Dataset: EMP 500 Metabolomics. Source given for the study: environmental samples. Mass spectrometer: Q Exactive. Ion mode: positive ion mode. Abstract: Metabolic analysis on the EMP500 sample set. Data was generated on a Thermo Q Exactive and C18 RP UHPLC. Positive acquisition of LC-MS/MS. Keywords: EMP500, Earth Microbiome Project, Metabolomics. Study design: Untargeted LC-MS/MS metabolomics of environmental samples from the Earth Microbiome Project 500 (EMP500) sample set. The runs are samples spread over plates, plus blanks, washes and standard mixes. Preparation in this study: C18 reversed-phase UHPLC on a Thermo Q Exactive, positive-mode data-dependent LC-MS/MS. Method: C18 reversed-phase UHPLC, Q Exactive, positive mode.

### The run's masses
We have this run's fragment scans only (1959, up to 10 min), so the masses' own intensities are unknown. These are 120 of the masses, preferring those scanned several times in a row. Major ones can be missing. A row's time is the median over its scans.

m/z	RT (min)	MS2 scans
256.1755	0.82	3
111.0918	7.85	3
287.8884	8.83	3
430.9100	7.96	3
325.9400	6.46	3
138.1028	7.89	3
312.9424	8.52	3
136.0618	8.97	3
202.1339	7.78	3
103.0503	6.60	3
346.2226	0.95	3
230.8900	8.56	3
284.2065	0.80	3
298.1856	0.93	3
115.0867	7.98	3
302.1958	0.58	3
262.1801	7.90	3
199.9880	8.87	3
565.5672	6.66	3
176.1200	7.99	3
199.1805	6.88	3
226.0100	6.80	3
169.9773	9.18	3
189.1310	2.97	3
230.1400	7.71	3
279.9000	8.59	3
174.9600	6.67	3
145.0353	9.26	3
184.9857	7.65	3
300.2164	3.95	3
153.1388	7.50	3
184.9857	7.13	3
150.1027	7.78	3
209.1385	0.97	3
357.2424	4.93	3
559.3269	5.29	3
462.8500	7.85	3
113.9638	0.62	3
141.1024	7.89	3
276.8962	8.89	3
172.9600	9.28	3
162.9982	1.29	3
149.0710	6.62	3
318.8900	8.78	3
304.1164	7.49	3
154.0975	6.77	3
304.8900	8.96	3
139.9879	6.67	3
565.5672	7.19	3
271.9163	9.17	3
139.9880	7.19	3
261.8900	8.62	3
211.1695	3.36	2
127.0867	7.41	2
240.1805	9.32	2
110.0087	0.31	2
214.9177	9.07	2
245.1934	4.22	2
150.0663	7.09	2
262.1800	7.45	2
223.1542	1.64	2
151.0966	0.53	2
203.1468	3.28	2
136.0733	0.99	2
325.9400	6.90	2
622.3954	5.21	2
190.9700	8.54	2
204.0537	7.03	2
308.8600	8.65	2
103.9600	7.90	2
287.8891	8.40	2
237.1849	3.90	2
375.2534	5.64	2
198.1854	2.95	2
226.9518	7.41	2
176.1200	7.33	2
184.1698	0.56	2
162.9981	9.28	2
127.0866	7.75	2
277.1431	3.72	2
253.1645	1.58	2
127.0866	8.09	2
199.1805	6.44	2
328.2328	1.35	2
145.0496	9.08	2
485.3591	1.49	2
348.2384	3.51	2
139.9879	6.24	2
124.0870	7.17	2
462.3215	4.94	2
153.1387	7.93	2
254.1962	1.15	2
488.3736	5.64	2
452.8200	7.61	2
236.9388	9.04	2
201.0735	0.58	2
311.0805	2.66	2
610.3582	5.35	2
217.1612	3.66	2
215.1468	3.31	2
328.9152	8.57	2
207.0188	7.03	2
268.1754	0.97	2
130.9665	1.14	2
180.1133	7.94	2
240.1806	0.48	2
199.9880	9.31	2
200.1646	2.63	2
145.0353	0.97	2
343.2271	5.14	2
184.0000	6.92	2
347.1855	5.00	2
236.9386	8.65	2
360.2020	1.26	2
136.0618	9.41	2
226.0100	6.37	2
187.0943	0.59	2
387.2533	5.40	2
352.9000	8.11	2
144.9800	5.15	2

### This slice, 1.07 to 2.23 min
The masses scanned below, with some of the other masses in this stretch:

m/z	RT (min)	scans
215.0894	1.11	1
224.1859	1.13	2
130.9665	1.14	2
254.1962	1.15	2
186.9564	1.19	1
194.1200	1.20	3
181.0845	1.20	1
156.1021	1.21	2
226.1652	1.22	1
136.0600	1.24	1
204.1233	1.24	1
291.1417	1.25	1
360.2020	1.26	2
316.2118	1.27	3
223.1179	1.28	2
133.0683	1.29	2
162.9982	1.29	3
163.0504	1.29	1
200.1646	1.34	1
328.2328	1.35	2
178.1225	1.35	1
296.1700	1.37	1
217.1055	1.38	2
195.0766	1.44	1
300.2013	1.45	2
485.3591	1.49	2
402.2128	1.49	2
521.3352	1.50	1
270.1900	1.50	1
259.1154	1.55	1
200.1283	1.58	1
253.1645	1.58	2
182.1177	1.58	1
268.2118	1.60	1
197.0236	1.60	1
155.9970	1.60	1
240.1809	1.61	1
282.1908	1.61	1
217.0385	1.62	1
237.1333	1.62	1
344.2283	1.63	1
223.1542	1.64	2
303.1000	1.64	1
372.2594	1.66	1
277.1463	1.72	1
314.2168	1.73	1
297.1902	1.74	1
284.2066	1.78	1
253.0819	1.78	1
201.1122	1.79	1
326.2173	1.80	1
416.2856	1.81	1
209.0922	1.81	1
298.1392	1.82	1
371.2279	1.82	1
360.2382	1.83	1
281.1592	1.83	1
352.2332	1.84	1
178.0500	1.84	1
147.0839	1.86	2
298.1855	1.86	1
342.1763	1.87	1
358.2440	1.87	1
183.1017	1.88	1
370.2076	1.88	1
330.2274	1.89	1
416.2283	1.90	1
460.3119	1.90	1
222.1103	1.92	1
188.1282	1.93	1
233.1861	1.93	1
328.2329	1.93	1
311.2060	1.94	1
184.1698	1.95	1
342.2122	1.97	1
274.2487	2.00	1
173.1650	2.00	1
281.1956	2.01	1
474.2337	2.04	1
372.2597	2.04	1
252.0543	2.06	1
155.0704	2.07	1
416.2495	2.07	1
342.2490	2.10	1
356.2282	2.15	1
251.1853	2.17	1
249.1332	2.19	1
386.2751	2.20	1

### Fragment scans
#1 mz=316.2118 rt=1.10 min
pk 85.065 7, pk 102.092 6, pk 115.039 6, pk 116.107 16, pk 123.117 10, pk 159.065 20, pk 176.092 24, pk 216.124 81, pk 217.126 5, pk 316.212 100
Tentatively COC(=O)CCC(=O)OCCN1C(C)(C)CC(O)CC1(C)C (C16H29NO5, [M+H]+). Estimated probability 0.64.
Ranked candidates for C16H29NO5 [M+H]+:
  COC(=O)CCC(=O)OCCN1C(C)(C)CC(O)CC1(C)C (0.64)
  C=C(CC(=O)OC)OOCCN1C(C)(C)CC(O)CC1(C)C (0.06)
  COC(=O)CCC(=O)OCCN1C(C)(C)CCC(O)C1(C)C (0.03)
  none of these (0.27)

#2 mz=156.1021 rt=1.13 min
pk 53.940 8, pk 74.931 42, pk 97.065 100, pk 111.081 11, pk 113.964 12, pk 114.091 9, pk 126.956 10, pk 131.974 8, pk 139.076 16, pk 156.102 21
Ion formula C8H14NO2+; adduct and structure open. Estimated probability 1.00.

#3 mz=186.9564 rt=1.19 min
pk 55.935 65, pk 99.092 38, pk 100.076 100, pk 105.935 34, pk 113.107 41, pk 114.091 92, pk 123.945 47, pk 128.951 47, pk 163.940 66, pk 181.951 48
Likely inorganic or metal-containing ion. Estimated probability 0.80.

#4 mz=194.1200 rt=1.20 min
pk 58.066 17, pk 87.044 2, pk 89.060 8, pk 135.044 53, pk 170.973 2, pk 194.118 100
Ion C11H16NO2+, likely [M+H]+ of C11H15NO2; structure open. Estimated probability 0.84.
Ranked candidates for C11H15NO2 [M+H]+:
  Butyl 4-aminobenzoate, CCCCOC(=O)c1ccc(N)cc1 (0.20)
  pentyl pyridine-4-carboxylate, CCCCCOC(=O)c1ccncc1 (0.04)
  none of these (0.76)

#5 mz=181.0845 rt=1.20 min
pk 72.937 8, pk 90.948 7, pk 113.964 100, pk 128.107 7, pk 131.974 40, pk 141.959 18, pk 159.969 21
Likely inorganic or metal-containing ion. Estimated probability 0.80.

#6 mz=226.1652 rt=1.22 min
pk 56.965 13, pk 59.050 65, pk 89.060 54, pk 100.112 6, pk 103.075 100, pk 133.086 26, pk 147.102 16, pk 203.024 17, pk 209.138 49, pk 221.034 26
Likely COCCOCCOCCOCCO (C9H20O5, [M+NH4]+). Estimated probability 0.77.
Ranked candidates for C9H20O5 [M+NH4]+:
  COCCOCCOCCOCCO (0.77)
  none of these (0.23)

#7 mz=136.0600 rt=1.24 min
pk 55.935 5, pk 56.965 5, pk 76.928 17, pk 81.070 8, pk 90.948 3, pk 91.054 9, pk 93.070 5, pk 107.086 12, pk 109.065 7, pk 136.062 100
Ion formula C4H10NO4+; adduct and structure open. May be an in-source fragment.

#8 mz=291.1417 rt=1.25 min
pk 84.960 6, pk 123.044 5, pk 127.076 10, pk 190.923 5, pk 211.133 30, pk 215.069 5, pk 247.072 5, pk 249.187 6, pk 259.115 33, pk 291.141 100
Best ion formula, uncertain: C11H24NaO7+. Another ion of the same compound would help confirm this.

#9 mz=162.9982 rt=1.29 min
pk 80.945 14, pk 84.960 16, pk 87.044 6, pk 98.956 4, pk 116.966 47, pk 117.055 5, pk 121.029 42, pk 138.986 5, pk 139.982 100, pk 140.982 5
Likely inorganic or metal-containing ion. Estimated probability 0.80.

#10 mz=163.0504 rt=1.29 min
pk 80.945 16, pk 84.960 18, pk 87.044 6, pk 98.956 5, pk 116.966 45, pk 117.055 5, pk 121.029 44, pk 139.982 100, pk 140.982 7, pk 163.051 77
Best ion formula, uncertain: C8H7N2O2+. May be an in-source fragment. Some main peaks are unassigned, so the spectrum may be mixed.

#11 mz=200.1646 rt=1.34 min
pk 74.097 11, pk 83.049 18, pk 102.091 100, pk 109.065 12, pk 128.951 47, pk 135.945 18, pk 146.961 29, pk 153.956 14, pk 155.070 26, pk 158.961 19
Ion formula C11H22NO2+; adduct and structure open. Some main peaks are unassigned, so the spectrum may be mixed.

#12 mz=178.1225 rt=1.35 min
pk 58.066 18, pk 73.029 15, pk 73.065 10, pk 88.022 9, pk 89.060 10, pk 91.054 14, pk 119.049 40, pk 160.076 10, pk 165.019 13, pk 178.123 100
Ion C11H16NO+, likely [M+H]+ of C11H15NO; structure open. Estimated probability 0.90.

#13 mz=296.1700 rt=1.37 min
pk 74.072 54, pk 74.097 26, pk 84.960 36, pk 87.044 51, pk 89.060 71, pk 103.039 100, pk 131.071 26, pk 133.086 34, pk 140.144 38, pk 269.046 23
By mass alone: 140.144 C9H18N+, 103.039 C4H7O3+, 89.060 C4H9O2+, 87.044 C4H7O2+, 74.072 C2H8N3+. Possible markers: 89.060 (polyethylene glycol unit).

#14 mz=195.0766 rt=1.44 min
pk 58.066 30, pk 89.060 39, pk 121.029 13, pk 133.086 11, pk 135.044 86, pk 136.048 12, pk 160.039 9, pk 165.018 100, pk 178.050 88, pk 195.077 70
Ion C9H11N2O3+, likely [M+H]+ of C9H10N2O3; structure open. Estimated probability 0.79.

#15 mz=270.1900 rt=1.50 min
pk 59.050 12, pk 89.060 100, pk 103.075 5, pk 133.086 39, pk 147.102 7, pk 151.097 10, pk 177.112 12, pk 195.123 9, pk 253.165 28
Ion C11H28NO6+, likely [M+NH4]+ of C11H24O6; structure open. Estimated probability 0.99.
Ranked candidates for C11H24O6 [M+NH4]+:
  CC(CO)OCCOCCOCCOCCO (in silico) (0.10)
  CC(O)COCCOCCOCCOCCO (0.10)
  2,5,8,11,14-Pentaoxahexadecan-16-ol, COCCOCCOCCOCCOCCO (0.07)
  none of these (0.73)

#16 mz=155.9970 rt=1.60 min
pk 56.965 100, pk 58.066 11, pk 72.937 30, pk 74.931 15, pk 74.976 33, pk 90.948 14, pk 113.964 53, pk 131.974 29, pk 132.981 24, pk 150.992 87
Unassigned.

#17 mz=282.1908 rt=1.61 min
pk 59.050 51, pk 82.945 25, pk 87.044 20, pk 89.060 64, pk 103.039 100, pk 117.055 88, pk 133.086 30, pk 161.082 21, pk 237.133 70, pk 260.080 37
Ion C12H28NO6+, likely [M+NH4]+ of C12H24O6; structure open. Estimated probability 0.95.

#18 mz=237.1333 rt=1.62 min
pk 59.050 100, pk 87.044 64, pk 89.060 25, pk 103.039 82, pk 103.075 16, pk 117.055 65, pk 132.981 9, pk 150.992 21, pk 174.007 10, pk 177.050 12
Ion C10H21O6+, likely [M+H]+ of C10H20O6; structure open. Estimated probability 0.99.
Ranked candidates for C10H20O6 [M+H]+:
  methyl 2-[2-[2-(2-methoxyethoxy)ethoxy]ethoxy]acetate, COCCOCCOCCOCC(=O)OC (0.10)
  2-[2-(2-methoxyethoxy)ethoxy]ethyl 2-methoxyacetate, COCCOCCOCCOC(=O)COC (0.05)
  none of these (0.85)

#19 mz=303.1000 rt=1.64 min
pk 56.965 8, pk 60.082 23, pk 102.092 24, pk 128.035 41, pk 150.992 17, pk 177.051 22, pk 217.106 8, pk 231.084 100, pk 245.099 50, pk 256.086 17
By mass alone: 128.035 C5H6NO3+, 102.092 C5H12NO+, 60.082 C3H10N+.

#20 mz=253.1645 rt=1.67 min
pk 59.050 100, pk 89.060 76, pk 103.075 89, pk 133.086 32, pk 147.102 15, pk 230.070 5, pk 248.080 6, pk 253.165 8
Putatively 2,5,8,11,14-Pentaoxahexadecan-16-ol (C11H24O6, [M+H]+): COCCOCCOCCOCCOCCO

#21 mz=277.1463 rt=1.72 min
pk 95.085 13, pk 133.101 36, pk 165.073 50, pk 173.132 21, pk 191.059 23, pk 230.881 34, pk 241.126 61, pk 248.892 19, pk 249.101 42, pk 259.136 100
Tentative formulas, best first: C13H25O4S+, score 0.76. Top candidate: [M+H]+ of C13H24O4S. Precursor loses H2O to 259.136, 2 H2O to 241.126. By mass alone: 173.132 C13H17+, 133.101 C10H13+, 95.085 C7H11+.

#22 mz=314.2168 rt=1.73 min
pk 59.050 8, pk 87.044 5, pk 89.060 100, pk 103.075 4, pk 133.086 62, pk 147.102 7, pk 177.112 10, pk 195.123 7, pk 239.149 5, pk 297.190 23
Ion C13H32NO7+, likely [M+NH4]+ of C13H28O7; structure open. Estimated probability 1.00.

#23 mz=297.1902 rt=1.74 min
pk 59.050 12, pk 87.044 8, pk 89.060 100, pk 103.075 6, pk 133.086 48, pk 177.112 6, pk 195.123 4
Elutes with scan 22, and the two masses fit one molecule, C13H28O7, as [M+NH4]+ there and [M+H]+ here. That would make the ion C13H29O7+.

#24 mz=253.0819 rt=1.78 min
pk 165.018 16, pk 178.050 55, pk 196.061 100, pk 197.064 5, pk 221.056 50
Ion C11H13N2O5+, likely [M+H]+ of C11H12N2O5; structure open. Estimated probability 0.93.

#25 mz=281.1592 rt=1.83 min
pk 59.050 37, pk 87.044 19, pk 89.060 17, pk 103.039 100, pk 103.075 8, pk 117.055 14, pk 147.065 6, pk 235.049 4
Ion C12H25O7+, likely [M+H]+ of C12H24O7; structure open. Estimated probability 0.98.
Ranked candidates for C12H24O7 [M+H]+:
  COCCOCCOCCOCCOCC(=O)OC (0.21)
  COCCOCCOCCOCC(=O)OCCOC (in silico) (0.06)
  none of these (0.73)

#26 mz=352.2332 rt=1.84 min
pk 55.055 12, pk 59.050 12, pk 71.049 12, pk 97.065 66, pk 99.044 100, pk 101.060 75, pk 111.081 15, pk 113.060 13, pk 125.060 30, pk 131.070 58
Ion C16H34NO7+, likely [M+NH4]+ of C16H30O7; structure open. Estimated probability 0.94.

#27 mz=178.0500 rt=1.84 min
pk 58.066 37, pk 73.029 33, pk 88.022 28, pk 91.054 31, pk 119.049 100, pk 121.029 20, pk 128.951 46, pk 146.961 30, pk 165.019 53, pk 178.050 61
Best ion formula, uncertain: C9H8NO3+. May be an in-source fragment.

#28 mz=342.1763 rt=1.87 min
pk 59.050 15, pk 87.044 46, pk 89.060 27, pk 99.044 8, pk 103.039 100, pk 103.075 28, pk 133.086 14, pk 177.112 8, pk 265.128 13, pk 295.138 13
Ion C13H28NO9+, likely [M+NH4]+ of C13H24O9; structure open. Estimated probability 0.97. Likely class: Carboxylic acids and derivatives.
Ranked candidates for C13H24O9 [M+NH4]+:
  COC(=O)COCCOCCOCCOCCOCC(=O)O (0.16)
  none of these (0.84)

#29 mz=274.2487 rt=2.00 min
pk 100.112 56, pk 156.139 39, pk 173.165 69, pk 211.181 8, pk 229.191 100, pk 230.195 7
Ion C14H32N3O2+, likely [M+NH4]+ of C14H28N2O2; structure open. Estimated probability 0.93.

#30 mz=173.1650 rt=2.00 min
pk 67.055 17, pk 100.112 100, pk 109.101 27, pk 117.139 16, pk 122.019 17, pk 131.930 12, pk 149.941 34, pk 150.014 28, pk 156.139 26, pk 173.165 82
Ion formula C9H21N2O+; adduct and structure open. Estimated probability 1.00. Likely class: Carboxylic acids and derivatives. May be an in-source fragment.

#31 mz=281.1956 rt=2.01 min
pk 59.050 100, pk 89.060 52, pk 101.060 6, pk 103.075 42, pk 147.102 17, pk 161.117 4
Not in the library, but it fragments like 2,5,8,11,14-Pentaoxahexadecan-16-ol (COCCOCCOCCOCCOCCO) offset by +28.0313 = +C2H4. 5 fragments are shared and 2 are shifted. Likely C13H28O6, observed as [M+H]+. The formula is firmer than the structure.

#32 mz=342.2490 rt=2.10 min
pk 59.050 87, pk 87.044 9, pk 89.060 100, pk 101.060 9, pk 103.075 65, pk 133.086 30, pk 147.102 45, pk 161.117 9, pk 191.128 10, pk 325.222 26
Ion C15H36NO7+, likely [M+NH4]+ of C15H32O7; structure open. Estimated probability 0.99. Likely class: Organooxygen compounds.
Ranked candidates for C15H32O7 [M+NH4]+:
  CCOCCOCCOCCOCCOCCOCCOC (0.11)
  COCCOCCCOCCOCCOCCOCCOC (in silico) (0.08)
  OCCCOCCCOCCCOCCOCCOCCO (in silico) (0.03)
  none of these (0.78)

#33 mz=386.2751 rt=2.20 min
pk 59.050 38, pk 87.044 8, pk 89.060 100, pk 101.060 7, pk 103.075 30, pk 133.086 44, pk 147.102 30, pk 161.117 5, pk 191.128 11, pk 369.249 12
Ion C17H40NO8+, likely [M+NH4]+ of C17H36O8; structure open. Estimated probability 0.99.

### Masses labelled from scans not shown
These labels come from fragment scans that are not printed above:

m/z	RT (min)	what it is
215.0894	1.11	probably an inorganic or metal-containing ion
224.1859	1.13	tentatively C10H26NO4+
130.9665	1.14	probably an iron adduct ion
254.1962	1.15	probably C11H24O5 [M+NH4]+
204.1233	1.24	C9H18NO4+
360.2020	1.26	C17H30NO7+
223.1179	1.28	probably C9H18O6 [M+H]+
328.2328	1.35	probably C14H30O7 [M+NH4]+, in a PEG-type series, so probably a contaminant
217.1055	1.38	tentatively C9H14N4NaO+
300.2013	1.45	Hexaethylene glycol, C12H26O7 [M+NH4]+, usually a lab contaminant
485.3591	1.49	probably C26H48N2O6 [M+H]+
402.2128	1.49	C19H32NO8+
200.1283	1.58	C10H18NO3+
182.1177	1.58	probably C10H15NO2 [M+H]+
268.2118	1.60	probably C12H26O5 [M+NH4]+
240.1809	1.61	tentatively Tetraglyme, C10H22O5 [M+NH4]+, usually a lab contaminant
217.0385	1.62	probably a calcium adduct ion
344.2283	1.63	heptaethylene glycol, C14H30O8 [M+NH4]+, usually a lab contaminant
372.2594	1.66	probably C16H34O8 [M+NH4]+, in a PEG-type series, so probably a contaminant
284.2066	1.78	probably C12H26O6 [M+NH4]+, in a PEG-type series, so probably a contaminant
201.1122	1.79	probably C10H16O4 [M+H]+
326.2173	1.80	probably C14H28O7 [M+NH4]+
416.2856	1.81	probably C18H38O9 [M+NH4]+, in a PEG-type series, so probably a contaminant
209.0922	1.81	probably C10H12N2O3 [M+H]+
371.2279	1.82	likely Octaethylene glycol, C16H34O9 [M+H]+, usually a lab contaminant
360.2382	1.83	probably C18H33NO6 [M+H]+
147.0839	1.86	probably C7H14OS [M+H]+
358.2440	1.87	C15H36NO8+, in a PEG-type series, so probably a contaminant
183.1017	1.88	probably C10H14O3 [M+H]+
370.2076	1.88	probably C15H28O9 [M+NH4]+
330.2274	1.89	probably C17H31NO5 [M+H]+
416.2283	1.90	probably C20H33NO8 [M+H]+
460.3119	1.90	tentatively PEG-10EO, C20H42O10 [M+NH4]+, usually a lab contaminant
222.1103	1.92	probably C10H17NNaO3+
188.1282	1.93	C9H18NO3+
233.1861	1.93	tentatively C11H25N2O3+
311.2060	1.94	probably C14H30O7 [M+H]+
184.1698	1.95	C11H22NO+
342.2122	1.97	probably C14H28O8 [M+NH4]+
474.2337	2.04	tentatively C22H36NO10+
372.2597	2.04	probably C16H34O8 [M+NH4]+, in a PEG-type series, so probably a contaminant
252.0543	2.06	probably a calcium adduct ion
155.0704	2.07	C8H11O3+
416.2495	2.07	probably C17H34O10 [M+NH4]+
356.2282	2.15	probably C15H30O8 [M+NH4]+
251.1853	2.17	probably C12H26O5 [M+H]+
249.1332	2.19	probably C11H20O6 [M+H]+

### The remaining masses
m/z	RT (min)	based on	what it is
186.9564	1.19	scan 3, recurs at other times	probably an inorganic or metal-containing ion (perhaps background, or a peak's tail)
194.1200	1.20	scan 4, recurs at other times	probably C11H15NO2 [M+H]+ (perhaps background, or a peak's tail)
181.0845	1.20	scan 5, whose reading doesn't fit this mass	unknown
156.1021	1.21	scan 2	C8H14NO2+
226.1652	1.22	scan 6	likely COCCOCCOCCOCCO, C9H20O5 [M+NH4]+, usually a lab contaminant
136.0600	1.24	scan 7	probably C4H10NO4+
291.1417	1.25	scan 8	tentatively C11H24NaO7+
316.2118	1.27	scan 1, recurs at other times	tentatively COC(=O)CCC(=O)OCCN1C(C)(C)CC(O)CC1(C)C, C16H29NO5 [M+H]+, usually a lab contaminant (perhaps background, or a peak's tail)
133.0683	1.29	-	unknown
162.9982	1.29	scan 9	probably an inorganic or metal-containing ion
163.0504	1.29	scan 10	tentatively C8H7N2O2+ (the spectrum may be mixed)
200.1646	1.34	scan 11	probably C11H22NO2+ (the spectrum may be mixed)
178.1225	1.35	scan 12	probably C11H15NO [M+H]+
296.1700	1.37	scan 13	unknown
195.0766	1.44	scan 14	probably C9H10N2O3 [M+H]+
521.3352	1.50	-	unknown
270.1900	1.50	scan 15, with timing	probably [M+NH4]+ of the molecule that gives 253.1645 (putatively 2,5,8,11,14-Pentaoxahexadecan-16-ol), usually a lab contaminant
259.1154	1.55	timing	probably [M+Na]+ of the molecule that gives 237.1333 (C10H20O6)
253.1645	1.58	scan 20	putatively 2,5,8,11,14-Pentaoxahexadecan-16-ol, C11H24O6 [M+H]+, usually a lab contaminant
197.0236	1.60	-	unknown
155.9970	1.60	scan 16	unknown
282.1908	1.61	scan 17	probably C12H24O6 [M+NH4]+
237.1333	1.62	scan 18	probably C10H20O6 [M+H]+
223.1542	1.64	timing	probably [M+H]+ of the molecule that gives 240.1809 (tentatively Tetraglyme), usually a lab contaminant
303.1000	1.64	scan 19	unknown
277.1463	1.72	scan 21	unknown
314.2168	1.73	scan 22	probably C13H28O7 [M+NH4]+, in a PEG-type series, so probably a contaminant
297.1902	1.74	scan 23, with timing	probably [M+H]+ of the molecule that gives 314.2168 (C13H28O7), in a PEG-type series, so probably a contaminant
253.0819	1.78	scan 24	probably C11H12N2O5 [M+H]+
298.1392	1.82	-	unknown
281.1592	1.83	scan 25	probably C12H24O7 [M+H]+
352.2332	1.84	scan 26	probably C16H30O7 [M+NH4]+
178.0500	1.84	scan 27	tentatively C9H8NO3+
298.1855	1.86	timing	probably [M+NH4]+ of the molecule that gives 281.1592 (C12H24O7)
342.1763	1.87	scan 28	probably C13H24O9 [M+NH4]+
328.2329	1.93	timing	probably [M+NH4]+ of the molecule that gives 311.2060 (C14H30O7)
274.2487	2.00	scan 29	probably C14H28N2O2 [M+NH4]+
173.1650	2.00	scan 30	C9H21N2O+
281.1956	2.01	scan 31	probably C13H28O6 [M+H]+
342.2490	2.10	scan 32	probably C15H32O7 [M+NH4]+
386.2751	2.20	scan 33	probably C17H36O8 [M+NH4]+

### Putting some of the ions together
- At 1.58 min, 2 masses probably come from one molecule, putatively 2,5,8,11,14-Pentaoxahexadecan-16-ol (C11H24O6), usually a lab contaminant: 253.1645 [M+H]+ and 270.1900 [M+NH4]+.
- At 1.61 min, 2 masses probably come from one molecule, tentatively Tetraglyme (C10H22O5), usually a lab contaminant: 240.1809 [M+NH4]+ and 223.1542 [M+H]+.
- At 1.62 min, 2 masses probably come from one molecule, C10H20O6: 237.1333 [M+H]+ and 259.1154 [M+Na]+.
- At 1.73 min, 2 masses probably come from one molecule, C13H28O7, in a PEG-type series, so probably a contaminant: 314.2168 [M+NH4]+ and 297.1902 [M+H]+.
- At 1.83 min, 2 masses probably come from one molecule, C12H24O7: 281.1592 [M+H]+ and 298.1855 [M+NH4]+.
- At 1.94 min, 2 masses probably come from one molecule, C14H30O7: 311.2060 [M+H]+ and 328.2329 [M+NH4]+.